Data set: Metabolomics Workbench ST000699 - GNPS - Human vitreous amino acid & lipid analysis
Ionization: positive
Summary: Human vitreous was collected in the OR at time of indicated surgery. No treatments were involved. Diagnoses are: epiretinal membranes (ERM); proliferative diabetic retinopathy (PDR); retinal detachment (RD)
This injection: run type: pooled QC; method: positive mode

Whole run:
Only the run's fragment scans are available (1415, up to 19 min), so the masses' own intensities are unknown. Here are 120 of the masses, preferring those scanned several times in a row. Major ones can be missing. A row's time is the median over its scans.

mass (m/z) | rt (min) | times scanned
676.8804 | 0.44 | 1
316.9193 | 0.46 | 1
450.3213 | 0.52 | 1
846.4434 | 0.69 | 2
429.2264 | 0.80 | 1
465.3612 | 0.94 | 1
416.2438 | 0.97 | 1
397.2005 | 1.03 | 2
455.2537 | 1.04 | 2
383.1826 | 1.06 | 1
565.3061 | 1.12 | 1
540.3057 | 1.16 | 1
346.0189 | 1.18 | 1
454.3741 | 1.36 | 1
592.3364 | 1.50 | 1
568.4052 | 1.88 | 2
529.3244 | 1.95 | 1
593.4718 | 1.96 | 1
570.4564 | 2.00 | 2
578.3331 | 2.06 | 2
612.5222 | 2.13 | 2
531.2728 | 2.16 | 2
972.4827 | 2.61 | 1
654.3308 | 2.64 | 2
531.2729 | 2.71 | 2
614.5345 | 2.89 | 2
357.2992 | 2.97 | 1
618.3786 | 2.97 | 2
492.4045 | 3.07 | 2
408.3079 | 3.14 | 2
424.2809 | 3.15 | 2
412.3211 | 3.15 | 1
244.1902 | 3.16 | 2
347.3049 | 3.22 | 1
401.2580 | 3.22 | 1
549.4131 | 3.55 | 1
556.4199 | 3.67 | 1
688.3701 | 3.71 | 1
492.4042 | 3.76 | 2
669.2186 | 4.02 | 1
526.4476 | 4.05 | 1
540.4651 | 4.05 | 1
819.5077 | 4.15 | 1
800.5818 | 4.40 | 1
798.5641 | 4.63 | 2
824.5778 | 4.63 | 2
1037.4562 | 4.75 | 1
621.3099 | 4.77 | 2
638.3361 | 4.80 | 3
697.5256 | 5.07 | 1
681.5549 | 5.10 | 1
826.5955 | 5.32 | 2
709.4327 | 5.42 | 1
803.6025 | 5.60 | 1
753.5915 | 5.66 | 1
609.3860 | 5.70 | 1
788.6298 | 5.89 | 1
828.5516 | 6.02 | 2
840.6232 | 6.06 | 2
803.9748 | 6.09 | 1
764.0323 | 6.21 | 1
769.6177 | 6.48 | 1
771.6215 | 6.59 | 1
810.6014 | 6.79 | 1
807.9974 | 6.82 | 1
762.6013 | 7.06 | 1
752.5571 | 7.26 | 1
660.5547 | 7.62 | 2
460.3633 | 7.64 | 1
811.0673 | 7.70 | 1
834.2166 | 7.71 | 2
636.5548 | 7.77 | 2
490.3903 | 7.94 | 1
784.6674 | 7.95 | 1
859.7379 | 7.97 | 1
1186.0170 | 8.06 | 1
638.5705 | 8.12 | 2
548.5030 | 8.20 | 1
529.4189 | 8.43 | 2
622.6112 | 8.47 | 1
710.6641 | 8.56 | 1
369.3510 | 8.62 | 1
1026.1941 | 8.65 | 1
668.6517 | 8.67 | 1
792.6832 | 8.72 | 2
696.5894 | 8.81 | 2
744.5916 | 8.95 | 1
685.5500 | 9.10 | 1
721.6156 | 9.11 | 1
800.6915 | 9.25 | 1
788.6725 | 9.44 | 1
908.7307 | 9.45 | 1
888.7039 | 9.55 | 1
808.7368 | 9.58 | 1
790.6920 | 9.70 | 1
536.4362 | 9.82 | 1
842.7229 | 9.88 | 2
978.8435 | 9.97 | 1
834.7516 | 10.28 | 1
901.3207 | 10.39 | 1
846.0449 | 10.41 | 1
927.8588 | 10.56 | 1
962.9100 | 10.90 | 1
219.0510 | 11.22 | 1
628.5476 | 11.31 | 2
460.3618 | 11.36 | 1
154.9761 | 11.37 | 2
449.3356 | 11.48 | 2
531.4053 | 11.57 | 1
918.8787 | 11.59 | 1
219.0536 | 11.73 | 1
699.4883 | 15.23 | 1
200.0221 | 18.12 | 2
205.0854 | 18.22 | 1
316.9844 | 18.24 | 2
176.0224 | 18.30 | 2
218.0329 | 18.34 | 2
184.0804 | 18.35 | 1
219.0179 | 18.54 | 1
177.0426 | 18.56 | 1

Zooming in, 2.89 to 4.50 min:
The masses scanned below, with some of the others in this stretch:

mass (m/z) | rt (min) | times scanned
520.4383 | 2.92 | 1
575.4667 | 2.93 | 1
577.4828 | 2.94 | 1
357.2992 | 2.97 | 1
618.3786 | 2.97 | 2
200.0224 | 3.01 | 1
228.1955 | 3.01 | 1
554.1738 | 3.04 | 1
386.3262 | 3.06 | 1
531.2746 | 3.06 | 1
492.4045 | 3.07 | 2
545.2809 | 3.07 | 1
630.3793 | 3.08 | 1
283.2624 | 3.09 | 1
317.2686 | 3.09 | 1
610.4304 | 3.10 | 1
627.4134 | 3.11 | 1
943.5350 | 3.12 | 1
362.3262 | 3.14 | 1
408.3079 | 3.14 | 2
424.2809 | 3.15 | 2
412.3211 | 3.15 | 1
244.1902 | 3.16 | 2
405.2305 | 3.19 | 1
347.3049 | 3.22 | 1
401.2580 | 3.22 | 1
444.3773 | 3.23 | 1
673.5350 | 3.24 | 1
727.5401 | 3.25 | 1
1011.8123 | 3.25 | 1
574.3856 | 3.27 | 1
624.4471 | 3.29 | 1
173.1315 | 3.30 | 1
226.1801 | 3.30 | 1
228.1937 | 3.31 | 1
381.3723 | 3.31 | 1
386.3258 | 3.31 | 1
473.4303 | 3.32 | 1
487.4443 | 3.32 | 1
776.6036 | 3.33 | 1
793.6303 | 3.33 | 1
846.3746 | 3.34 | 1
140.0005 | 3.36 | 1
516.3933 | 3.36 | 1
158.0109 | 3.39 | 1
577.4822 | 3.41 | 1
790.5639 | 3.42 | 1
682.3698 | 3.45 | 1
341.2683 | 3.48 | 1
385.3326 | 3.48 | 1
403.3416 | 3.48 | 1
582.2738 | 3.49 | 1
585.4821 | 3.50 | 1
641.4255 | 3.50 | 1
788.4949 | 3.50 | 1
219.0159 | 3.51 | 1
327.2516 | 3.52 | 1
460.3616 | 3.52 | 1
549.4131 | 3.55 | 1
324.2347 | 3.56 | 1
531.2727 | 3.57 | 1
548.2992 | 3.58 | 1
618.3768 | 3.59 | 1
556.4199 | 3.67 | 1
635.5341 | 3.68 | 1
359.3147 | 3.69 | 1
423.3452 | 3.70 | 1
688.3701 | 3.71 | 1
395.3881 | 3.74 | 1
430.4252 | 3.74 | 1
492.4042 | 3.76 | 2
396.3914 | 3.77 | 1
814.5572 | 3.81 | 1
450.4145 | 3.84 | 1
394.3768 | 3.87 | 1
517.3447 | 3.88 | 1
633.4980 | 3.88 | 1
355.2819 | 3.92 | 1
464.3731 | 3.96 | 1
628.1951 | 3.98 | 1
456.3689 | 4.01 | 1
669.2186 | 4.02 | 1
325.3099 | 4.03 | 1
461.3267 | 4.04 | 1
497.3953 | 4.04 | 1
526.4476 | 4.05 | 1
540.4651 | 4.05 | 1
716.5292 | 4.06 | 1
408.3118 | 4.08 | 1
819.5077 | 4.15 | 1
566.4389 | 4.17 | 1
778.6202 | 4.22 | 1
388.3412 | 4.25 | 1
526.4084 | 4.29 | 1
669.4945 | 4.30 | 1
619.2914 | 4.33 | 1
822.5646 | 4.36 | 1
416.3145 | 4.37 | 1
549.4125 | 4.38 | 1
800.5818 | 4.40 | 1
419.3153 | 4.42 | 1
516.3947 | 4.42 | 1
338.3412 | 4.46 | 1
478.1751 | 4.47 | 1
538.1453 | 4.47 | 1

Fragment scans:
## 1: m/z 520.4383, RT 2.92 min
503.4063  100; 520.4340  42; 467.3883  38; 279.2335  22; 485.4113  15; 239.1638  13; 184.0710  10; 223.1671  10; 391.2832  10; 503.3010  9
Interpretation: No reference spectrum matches. Ranked ion formulas (unconfirmed): C32H58NO4+ 0.26.

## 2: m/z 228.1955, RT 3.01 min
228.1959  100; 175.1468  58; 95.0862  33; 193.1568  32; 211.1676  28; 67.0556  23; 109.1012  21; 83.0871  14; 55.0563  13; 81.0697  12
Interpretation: Ion formula C13H26NO2+; adduct and structure open. A better scan would help confirm this.

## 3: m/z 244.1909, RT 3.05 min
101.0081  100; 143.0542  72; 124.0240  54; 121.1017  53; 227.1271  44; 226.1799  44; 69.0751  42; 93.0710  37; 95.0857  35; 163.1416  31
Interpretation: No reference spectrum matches. Formula: undetermined. Precursor loses H2O to 226.1799. Fragments with one fitting formula: 95.0857 C7H11+.

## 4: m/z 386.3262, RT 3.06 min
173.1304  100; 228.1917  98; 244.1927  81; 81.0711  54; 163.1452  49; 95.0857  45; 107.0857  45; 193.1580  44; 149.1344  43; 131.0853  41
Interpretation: Ion formula probably C22H44NO4+. A better scan would help confirm this.

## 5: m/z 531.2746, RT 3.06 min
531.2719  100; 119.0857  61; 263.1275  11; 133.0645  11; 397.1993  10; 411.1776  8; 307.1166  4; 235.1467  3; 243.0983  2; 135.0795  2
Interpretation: Ion formula probably C33H39O6+. Another ion of the same compound would help confirm this.
Fragment ions:
  119.0857: C9H11+
  133.0645: C9H9O+
  235.1467: C18H19+
  263.1275: C15H19O4+
  307.1166: C16H19O6+
  397.1993: C24H29O5+
  411.1776: C24H27O6+
  531.2719: C33H39O6+ precursor

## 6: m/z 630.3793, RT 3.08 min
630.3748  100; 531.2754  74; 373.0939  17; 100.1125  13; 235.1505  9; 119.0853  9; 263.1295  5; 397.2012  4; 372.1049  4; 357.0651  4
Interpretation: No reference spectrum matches. Formula: undetermined. Fragments with one fitting formula: 119.0853 C9H11+, 100.1125 C6H14N+.

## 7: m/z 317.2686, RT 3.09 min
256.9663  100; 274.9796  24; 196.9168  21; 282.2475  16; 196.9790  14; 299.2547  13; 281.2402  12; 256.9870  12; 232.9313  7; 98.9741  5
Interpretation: Ion C18H37O4+, likely [M+H]+ of C18H36O4; structure open. Some main peaks are unassigned, so the spectrum may be mixed.

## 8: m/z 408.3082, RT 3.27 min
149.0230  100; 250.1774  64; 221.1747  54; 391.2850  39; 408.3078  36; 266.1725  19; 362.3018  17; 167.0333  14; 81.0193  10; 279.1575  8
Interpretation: Ion C24H42NO4+, likely [M+NH4]+ of C24H38O4; structure open. Class: Benzene and substituted derivatives.
Fragment ions:
  149.0230: C8H5O3+
  167.0333: C8H7O4+
  221.1747: C11H25O4+
  279.1575: C16H23O4+
  391.2850: C24H39O4+
  408.3078: C24H42NO4+ precursor

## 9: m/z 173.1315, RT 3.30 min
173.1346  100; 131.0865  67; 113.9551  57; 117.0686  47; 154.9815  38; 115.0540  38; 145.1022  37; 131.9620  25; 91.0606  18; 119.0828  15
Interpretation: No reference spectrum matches. Formula: undetermined. Precursor loses C4H8 to 117.0686. Fragments with one fitting formula: 131.0865 C10H11+, 115.0540 C9H7+.

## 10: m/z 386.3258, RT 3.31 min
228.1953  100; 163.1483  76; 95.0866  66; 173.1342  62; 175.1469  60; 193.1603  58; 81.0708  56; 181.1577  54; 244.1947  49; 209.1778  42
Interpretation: Ion formula C22H44NO4+; adduct and structure open. A better scan would help confirm this.

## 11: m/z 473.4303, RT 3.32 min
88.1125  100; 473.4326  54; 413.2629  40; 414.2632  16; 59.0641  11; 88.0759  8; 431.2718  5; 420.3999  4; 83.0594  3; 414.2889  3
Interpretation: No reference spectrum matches. Formula: undetermined. Fragments with one fitting formula: 88.1125 C5H14N+, 88.0759 C4H10NO+.

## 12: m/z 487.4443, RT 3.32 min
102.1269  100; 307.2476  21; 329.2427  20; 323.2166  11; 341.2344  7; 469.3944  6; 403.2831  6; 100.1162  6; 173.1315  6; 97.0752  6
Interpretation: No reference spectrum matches. Formula: undetermined. Fragments with one fitting formula: 102.1269 C6H16N+, 97.0752 C5H9N2+.

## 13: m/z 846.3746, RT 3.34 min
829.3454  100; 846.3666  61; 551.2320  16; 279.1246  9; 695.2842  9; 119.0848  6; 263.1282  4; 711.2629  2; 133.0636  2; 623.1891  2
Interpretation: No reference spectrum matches. Formula: undetermined. Precursor loses NH3 to 829.3454. Fragments with one fitting formula: 119.0848 C9H11+.

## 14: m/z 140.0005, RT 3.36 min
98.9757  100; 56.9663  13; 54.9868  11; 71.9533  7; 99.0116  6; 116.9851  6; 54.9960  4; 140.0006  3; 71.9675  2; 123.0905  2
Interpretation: Reads as inorganic or metal-containing ion.

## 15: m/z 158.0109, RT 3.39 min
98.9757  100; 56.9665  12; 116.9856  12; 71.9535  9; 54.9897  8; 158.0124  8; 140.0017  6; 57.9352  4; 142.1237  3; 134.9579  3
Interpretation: Reads as inorganic or metal-containing ion.

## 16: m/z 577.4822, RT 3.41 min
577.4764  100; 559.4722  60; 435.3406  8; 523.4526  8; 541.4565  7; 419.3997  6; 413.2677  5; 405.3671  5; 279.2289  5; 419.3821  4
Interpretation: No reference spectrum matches. Formula: undetermined. Precursor loses H2O to 559.4722, 3 H2O to 523.4526.

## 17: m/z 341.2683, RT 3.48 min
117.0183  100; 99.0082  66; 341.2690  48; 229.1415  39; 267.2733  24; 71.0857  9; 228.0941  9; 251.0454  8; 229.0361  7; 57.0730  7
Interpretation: Ion C20H37O4+, likely [M+H]+ of C20H36O4; structure open. A better scan would help confirm this.
Fragment ions:
  71.0857: C5H11+
  99.0082: C4H3O3+
  117.0183: C4H5O4+
  341.2690: C20H37O4+ precursor
Ranked candidates for C20H36O4 [M+H]+:
  Bis(2-ethylhexyl), CCCCC(CC)COC(=O)C=CC(=O)OCC(CC)CCCC: 0.24
  2-Butenedioic acid (2Z)-, dioctyl ester, CCCCCCCCOC(=O)C=CC(=O)OCCCCCCCC: 0.07
  4-hexadecoxy-4-oxobut-2-enoic acid, CCCCCCCCCCCCCCCCOC(=O)C=CC(=O)O: 0.03
  bis(6-methylheptyl) (Z)-but-2-enedioate, CC(C)CCCCCOC(=O)C=CC(=O)OCCCCCC(C)C: 0.03
  other: 0.63

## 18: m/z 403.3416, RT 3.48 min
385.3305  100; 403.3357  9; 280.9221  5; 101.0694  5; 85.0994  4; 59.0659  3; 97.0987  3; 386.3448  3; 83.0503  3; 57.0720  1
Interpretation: Ion C23H47O5+, likely [M+H]+ of C23H46O5; structure open. A better scan would help confirm this.
Fragment ions:
  385.3305: C23H45O4+
Ranked candidates for C23H46O5 [M+H]+:
  [3-hydroxy-2,2-bis(hydroxymethyl)propyl] octadecanoate, CCCCCCCCCCCCCCCCCC(=O)OCC(CO)(CO)CO: 0.18
  CC(CCC(C(=O)OCC(CO)(CO)CO)C(C)CC(C)(C)C)CC(C)(C)C: 0.05
  other: 0.77

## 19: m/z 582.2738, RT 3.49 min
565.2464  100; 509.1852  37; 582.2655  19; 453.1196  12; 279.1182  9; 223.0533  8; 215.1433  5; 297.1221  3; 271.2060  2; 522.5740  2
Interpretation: Ion formula probably C29H46NO7P2+.
Fragment ions:
  215.1433: C15H19O+
  279.1182: C22H15+
  509.1852: C25H35O7P2+
  565.2464: C29H43O7P2+

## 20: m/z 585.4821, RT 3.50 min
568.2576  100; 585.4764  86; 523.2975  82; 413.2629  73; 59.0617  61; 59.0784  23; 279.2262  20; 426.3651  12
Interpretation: Ion formula C33H65N2O6+; adduct and structure open. Another ion of the same compound would help confirm this.

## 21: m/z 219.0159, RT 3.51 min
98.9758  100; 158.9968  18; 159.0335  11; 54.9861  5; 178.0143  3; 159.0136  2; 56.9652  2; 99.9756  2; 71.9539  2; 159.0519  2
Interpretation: Likely calcium adduct ion: CaC4H9N3O5+.

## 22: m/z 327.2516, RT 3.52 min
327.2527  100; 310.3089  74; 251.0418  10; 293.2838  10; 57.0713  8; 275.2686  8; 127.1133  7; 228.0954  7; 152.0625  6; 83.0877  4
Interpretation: Ion formula probably C19H35O4+. This spectrum alone may not be enough to confirm it.

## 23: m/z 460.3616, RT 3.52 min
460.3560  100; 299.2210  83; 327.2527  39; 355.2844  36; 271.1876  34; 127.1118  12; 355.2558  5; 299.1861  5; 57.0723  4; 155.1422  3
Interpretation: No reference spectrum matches. Ranked ion formulas (unconfirmed): C25H50NO6+ 0.64. If C25H50NO6+: fragment formulas: 355.2844 C21H39O4+, 327.2527 C19H35O4+, 299.2210 C17H31O4+, 127.1118 C8H15O+.

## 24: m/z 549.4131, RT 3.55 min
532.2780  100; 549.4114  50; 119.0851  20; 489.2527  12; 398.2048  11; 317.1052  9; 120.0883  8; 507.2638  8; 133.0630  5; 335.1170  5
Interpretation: Ion formula probably C31H58NaO6+. Some main peaks are unassigned, so the spectrum may be mixed.

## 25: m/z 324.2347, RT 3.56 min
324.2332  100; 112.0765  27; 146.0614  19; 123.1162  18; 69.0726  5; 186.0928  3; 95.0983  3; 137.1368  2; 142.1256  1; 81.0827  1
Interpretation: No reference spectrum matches. Formula: undetermined. Fragments with one fitting formula: 123.1162 C9H15+, 112.0765 C6H10NO+.

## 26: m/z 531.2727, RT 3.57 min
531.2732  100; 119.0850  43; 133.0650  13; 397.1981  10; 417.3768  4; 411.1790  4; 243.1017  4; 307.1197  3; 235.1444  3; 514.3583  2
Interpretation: Ion formula probably C33H39O6+. Another ion of the same compound would help confirm this.
Fragment ions:
  119.0850: C9H11+
  133.0650: C9H9O+
  243.1017: C15H15O3+
  411.1790: C24H27O6+
  531.2732: C33H39O6+ precursor

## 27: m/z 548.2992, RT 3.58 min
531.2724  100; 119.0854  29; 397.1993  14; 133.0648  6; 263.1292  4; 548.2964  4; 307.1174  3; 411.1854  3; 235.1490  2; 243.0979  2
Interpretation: Ion C33H42NO6+, likely [M+NH4]+ of C33H38O6; structure open.
Fragment ions:
  119.0854: C9H11+
  133.0648: C9H9O+
  263.1292: C15H19O4+
  397.1993: C24H29O5+
  531.2724: C33H39O6+
  548.2964: C33H42NO6+ precursor

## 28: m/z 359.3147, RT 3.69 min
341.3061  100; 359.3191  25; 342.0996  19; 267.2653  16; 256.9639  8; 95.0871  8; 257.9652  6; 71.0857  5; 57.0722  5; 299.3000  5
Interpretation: Ion formula C21H43O4+; adduct and structure open. A better scan would help confirm this.
Fragment ions:
  71.0857: C5H11+
  341.3061: C21H41O3+
  359.3191: C21H43O4+ precursor

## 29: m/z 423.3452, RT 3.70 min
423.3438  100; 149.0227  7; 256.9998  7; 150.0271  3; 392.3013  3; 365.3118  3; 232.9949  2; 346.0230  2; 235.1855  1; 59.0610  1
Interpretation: Ion formula C24H48NaO4+; adduct and structure open. Another ion of the same compound would help confirm this.

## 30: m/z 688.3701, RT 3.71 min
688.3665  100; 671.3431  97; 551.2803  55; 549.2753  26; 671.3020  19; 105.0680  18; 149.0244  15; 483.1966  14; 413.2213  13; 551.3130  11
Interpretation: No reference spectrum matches. Formula: undetermined. Precursor loses NH3 to 671.3431.

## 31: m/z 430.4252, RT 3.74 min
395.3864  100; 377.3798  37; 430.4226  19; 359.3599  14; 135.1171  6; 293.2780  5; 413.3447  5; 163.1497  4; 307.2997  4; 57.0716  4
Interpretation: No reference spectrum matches. Ranked ion formulas (unconfirmed): C26H56NO3+ 0.49. Fragments with one fitting formula: 135.1171 C10H15+.

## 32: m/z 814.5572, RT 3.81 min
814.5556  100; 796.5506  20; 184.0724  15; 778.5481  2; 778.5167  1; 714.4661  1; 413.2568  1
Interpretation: Ion formula probably C44H81NO10P+.
Fragment ions:
  184.0724: C5H15NO4P+
  714.4661: C38H69NO9P+
  796.5506: C44H79NO9P+
  814.5556: C44H81NO10P+ precursor

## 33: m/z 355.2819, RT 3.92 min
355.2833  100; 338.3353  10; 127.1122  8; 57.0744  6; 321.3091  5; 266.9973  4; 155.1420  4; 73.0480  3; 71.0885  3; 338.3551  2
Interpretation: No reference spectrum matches. Formula: undetermined. Fragments with one fitting formula: 127.1122 C8H15O+.

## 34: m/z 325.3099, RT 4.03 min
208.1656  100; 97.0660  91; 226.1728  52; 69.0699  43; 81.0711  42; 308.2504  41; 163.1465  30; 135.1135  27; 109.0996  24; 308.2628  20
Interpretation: Ion formula probably C21H41O2+. Another ion of the same compound would help confirm this.

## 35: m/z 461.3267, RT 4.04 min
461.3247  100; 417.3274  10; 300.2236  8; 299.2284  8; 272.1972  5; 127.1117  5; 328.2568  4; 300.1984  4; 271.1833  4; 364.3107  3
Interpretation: Ion formula probably C26H46NaO5+. Another ion of the same compound would help confirm this.

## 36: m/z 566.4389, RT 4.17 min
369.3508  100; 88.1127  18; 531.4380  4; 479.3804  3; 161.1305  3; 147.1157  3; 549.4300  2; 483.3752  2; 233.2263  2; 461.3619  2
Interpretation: [M+NH4]+ of C33H56O6; a weak lead is cholesteryl galactoside, CC(C)CCCC(C)C1CCC2C3CC=C4CC(OC5OC(CO)C(O)C(O)C5O)CCC4(C)C3CCC12C or something close to it.
Fragment ions:
  369.3508: C27H45+

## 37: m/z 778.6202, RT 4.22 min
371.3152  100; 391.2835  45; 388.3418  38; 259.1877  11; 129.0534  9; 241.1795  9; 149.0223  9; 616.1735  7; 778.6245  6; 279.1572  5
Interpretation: Ion formula probably C46H84NO8+. Another ion of the same compound would help confirm this.
Fragment ions:
  149.0223: C8H5O3+
  241.1795: C14H25O3+
  371.3152: C22H43O4+
  388.3418: C22H46NO4+
  391.2835: C24H39O4+
  778.6245: C46H84NO8+ precursor

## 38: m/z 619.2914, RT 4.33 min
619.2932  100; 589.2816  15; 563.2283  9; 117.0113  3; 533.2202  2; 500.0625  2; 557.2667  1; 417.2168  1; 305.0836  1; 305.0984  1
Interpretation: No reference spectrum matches. Formula: undetermined. Precursor loses CH2O to 589.2816, C4H8 to 563.2283.

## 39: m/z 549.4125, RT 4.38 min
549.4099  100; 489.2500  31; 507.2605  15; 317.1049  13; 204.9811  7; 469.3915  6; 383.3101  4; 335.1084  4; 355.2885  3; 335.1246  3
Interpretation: Ion formula C31H58NaO6+; adduct and structure open. Another ion of the same compound would help confirm this.

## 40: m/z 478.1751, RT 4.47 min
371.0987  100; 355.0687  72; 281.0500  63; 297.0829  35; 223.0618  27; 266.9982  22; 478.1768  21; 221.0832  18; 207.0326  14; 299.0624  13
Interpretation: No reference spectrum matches. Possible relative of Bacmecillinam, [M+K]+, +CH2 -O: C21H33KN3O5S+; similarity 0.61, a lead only. Formula: undetermined.

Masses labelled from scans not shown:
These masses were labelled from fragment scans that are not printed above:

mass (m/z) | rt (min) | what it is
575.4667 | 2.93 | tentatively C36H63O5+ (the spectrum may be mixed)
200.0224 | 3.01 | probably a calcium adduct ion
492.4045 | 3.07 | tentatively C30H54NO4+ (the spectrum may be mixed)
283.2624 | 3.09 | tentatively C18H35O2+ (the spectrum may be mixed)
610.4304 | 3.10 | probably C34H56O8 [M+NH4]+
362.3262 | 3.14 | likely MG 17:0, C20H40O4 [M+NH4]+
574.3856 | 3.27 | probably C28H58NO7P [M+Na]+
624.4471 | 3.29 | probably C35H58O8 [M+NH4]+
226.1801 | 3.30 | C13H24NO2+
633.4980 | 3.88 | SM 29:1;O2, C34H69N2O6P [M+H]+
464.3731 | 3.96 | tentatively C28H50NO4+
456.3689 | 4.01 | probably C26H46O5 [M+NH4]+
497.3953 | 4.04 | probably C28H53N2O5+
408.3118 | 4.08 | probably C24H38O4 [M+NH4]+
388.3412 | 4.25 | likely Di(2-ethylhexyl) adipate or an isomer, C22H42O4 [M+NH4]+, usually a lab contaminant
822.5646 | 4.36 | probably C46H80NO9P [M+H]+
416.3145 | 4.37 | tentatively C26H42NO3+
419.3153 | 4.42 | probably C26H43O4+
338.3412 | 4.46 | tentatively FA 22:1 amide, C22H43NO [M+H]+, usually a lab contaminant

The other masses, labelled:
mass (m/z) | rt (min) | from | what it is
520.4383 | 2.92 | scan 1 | unknown
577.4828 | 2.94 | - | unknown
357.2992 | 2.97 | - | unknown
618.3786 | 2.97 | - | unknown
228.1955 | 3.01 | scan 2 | probably C13H26NO2+
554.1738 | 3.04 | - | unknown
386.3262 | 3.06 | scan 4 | tentatively C22H44NO4+
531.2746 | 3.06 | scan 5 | tentatively C33H39O6+
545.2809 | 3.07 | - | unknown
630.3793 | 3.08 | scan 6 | unknown
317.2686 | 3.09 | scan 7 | probably C18H36O4 [M+H]+ (the spectrum may be mixed)
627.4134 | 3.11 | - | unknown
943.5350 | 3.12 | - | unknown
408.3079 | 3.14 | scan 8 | probably C24H38O4 [M+NH4]+
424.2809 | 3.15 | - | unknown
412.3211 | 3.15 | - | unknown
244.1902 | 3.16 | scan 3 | unknown
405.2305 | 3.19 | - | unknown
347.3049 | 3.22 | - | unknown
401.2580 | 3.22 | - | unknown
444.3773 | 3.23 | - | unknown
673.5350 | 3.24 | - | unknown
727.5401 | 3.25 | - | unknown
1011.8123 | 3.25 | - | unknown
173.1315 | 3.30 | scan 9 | unknown
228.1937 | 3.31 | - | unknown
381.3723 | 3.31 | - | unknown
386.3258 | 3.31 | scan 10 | probably C22H44NO4+
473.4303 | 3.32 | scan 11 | unknown
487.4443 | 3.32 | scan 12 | unknown
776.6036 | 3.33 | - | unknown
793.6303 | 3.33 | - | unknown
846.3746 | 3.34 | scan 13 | unknown
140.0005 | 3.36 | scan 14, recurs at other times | probably an inorganic or metal-containing ion (perhaps background, or a peak's tail)
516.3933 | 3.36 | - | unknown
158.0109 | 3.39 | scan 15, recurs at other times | probably an inorganic or metal-containing ion (perhaps background, or a peak's tail)
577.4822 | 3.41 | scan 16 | unknown
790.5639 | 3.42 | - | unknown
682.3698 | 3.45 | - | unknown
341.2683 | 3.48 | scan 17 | probably C20H36O4 [M+H]+
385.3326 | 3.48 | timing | probably [M+H-H2O]+ of the molecule that gives 403.3416 (C23H46O5)
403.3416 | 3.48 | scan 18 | probably C23H46O5 [M+H]+
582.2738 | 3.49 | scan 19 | tentatively C29H46NO7P2+
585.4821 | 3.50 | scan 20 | probably C33H65N2O6+
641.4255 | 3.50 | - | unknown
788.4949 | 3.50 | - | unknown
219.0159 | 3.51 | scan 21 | probably a calcium adduct ion
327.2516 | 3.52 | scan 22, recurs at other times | tentatively C19H35O4+ (perhaps background, or a peak's tail)
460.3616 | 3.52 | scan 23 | unknown
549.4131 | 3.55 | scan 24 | tentatively C31H58NaO6+ (the spectrum may be mixed)
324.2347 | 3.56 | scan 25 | unknown
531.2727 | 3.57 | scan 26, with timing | probably [M+H]+ of the molecule that gives 548.2992 (C33H38O6)
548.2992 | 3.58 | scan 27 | probably C33H38O6 [M+NH4]+
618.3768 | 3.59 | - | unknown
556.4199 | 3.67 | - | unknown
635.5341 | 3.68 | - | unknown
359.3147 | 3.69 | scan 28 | probably C21H43O4+
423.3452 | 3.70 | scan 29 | probably C24H48NaO4+
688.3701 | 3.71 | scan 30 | unknown
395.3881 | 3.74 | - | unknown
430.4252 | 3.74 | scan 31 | unknown
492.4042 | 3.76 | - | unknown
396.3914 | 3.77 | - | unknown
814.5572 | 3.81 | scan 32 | tentatively C44H81NO10P+
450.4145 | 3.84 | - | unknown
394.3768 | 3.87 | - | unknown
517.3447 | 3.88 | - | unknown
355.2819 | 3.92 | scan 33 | unknown
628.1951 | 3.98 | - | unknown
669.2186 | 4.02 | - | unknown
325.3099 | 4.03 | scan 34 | tentatively C21H41O2+
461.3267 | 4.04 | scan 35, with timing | probably [M+Na]+ of the molecule that gives 456.3689 (C26H46O5)
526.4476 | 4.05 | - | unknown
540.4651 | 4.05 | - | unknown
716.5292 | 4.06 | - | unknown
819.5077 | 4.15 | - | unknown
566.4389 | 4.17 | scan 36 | tentatively cholesteryl galactoside or an isomer, C33H56O6 [M+NH4]+
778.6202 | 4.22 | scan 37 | tentatively C46H84NO8+
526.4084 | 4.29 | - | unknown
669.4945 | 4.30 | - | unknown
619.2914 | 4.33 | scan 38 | unknown
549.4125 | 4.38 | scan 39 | probably C31H58NaO6+
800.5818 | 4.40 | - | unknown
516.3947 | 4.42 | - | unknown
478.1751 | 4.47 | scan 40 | unknown
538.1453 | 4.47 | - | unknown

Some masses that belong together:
- At 3.48 min, 2 masses probably come from one molecule, C23H46O5: 403.3416 [M+H]+ and 385.3326 [M+H-H2O]+.
- At 3.58 min, 2 masses probably come from one molecule, C33H38O6: 548.2992 [M+NH4]+ and 531.2727 [M+H]+.
- At 4.01 min, 2 masses probably come from one molecule, C26H46O5: 456.3689 [M+NH4]+ and 461.3267 [M+Na]+.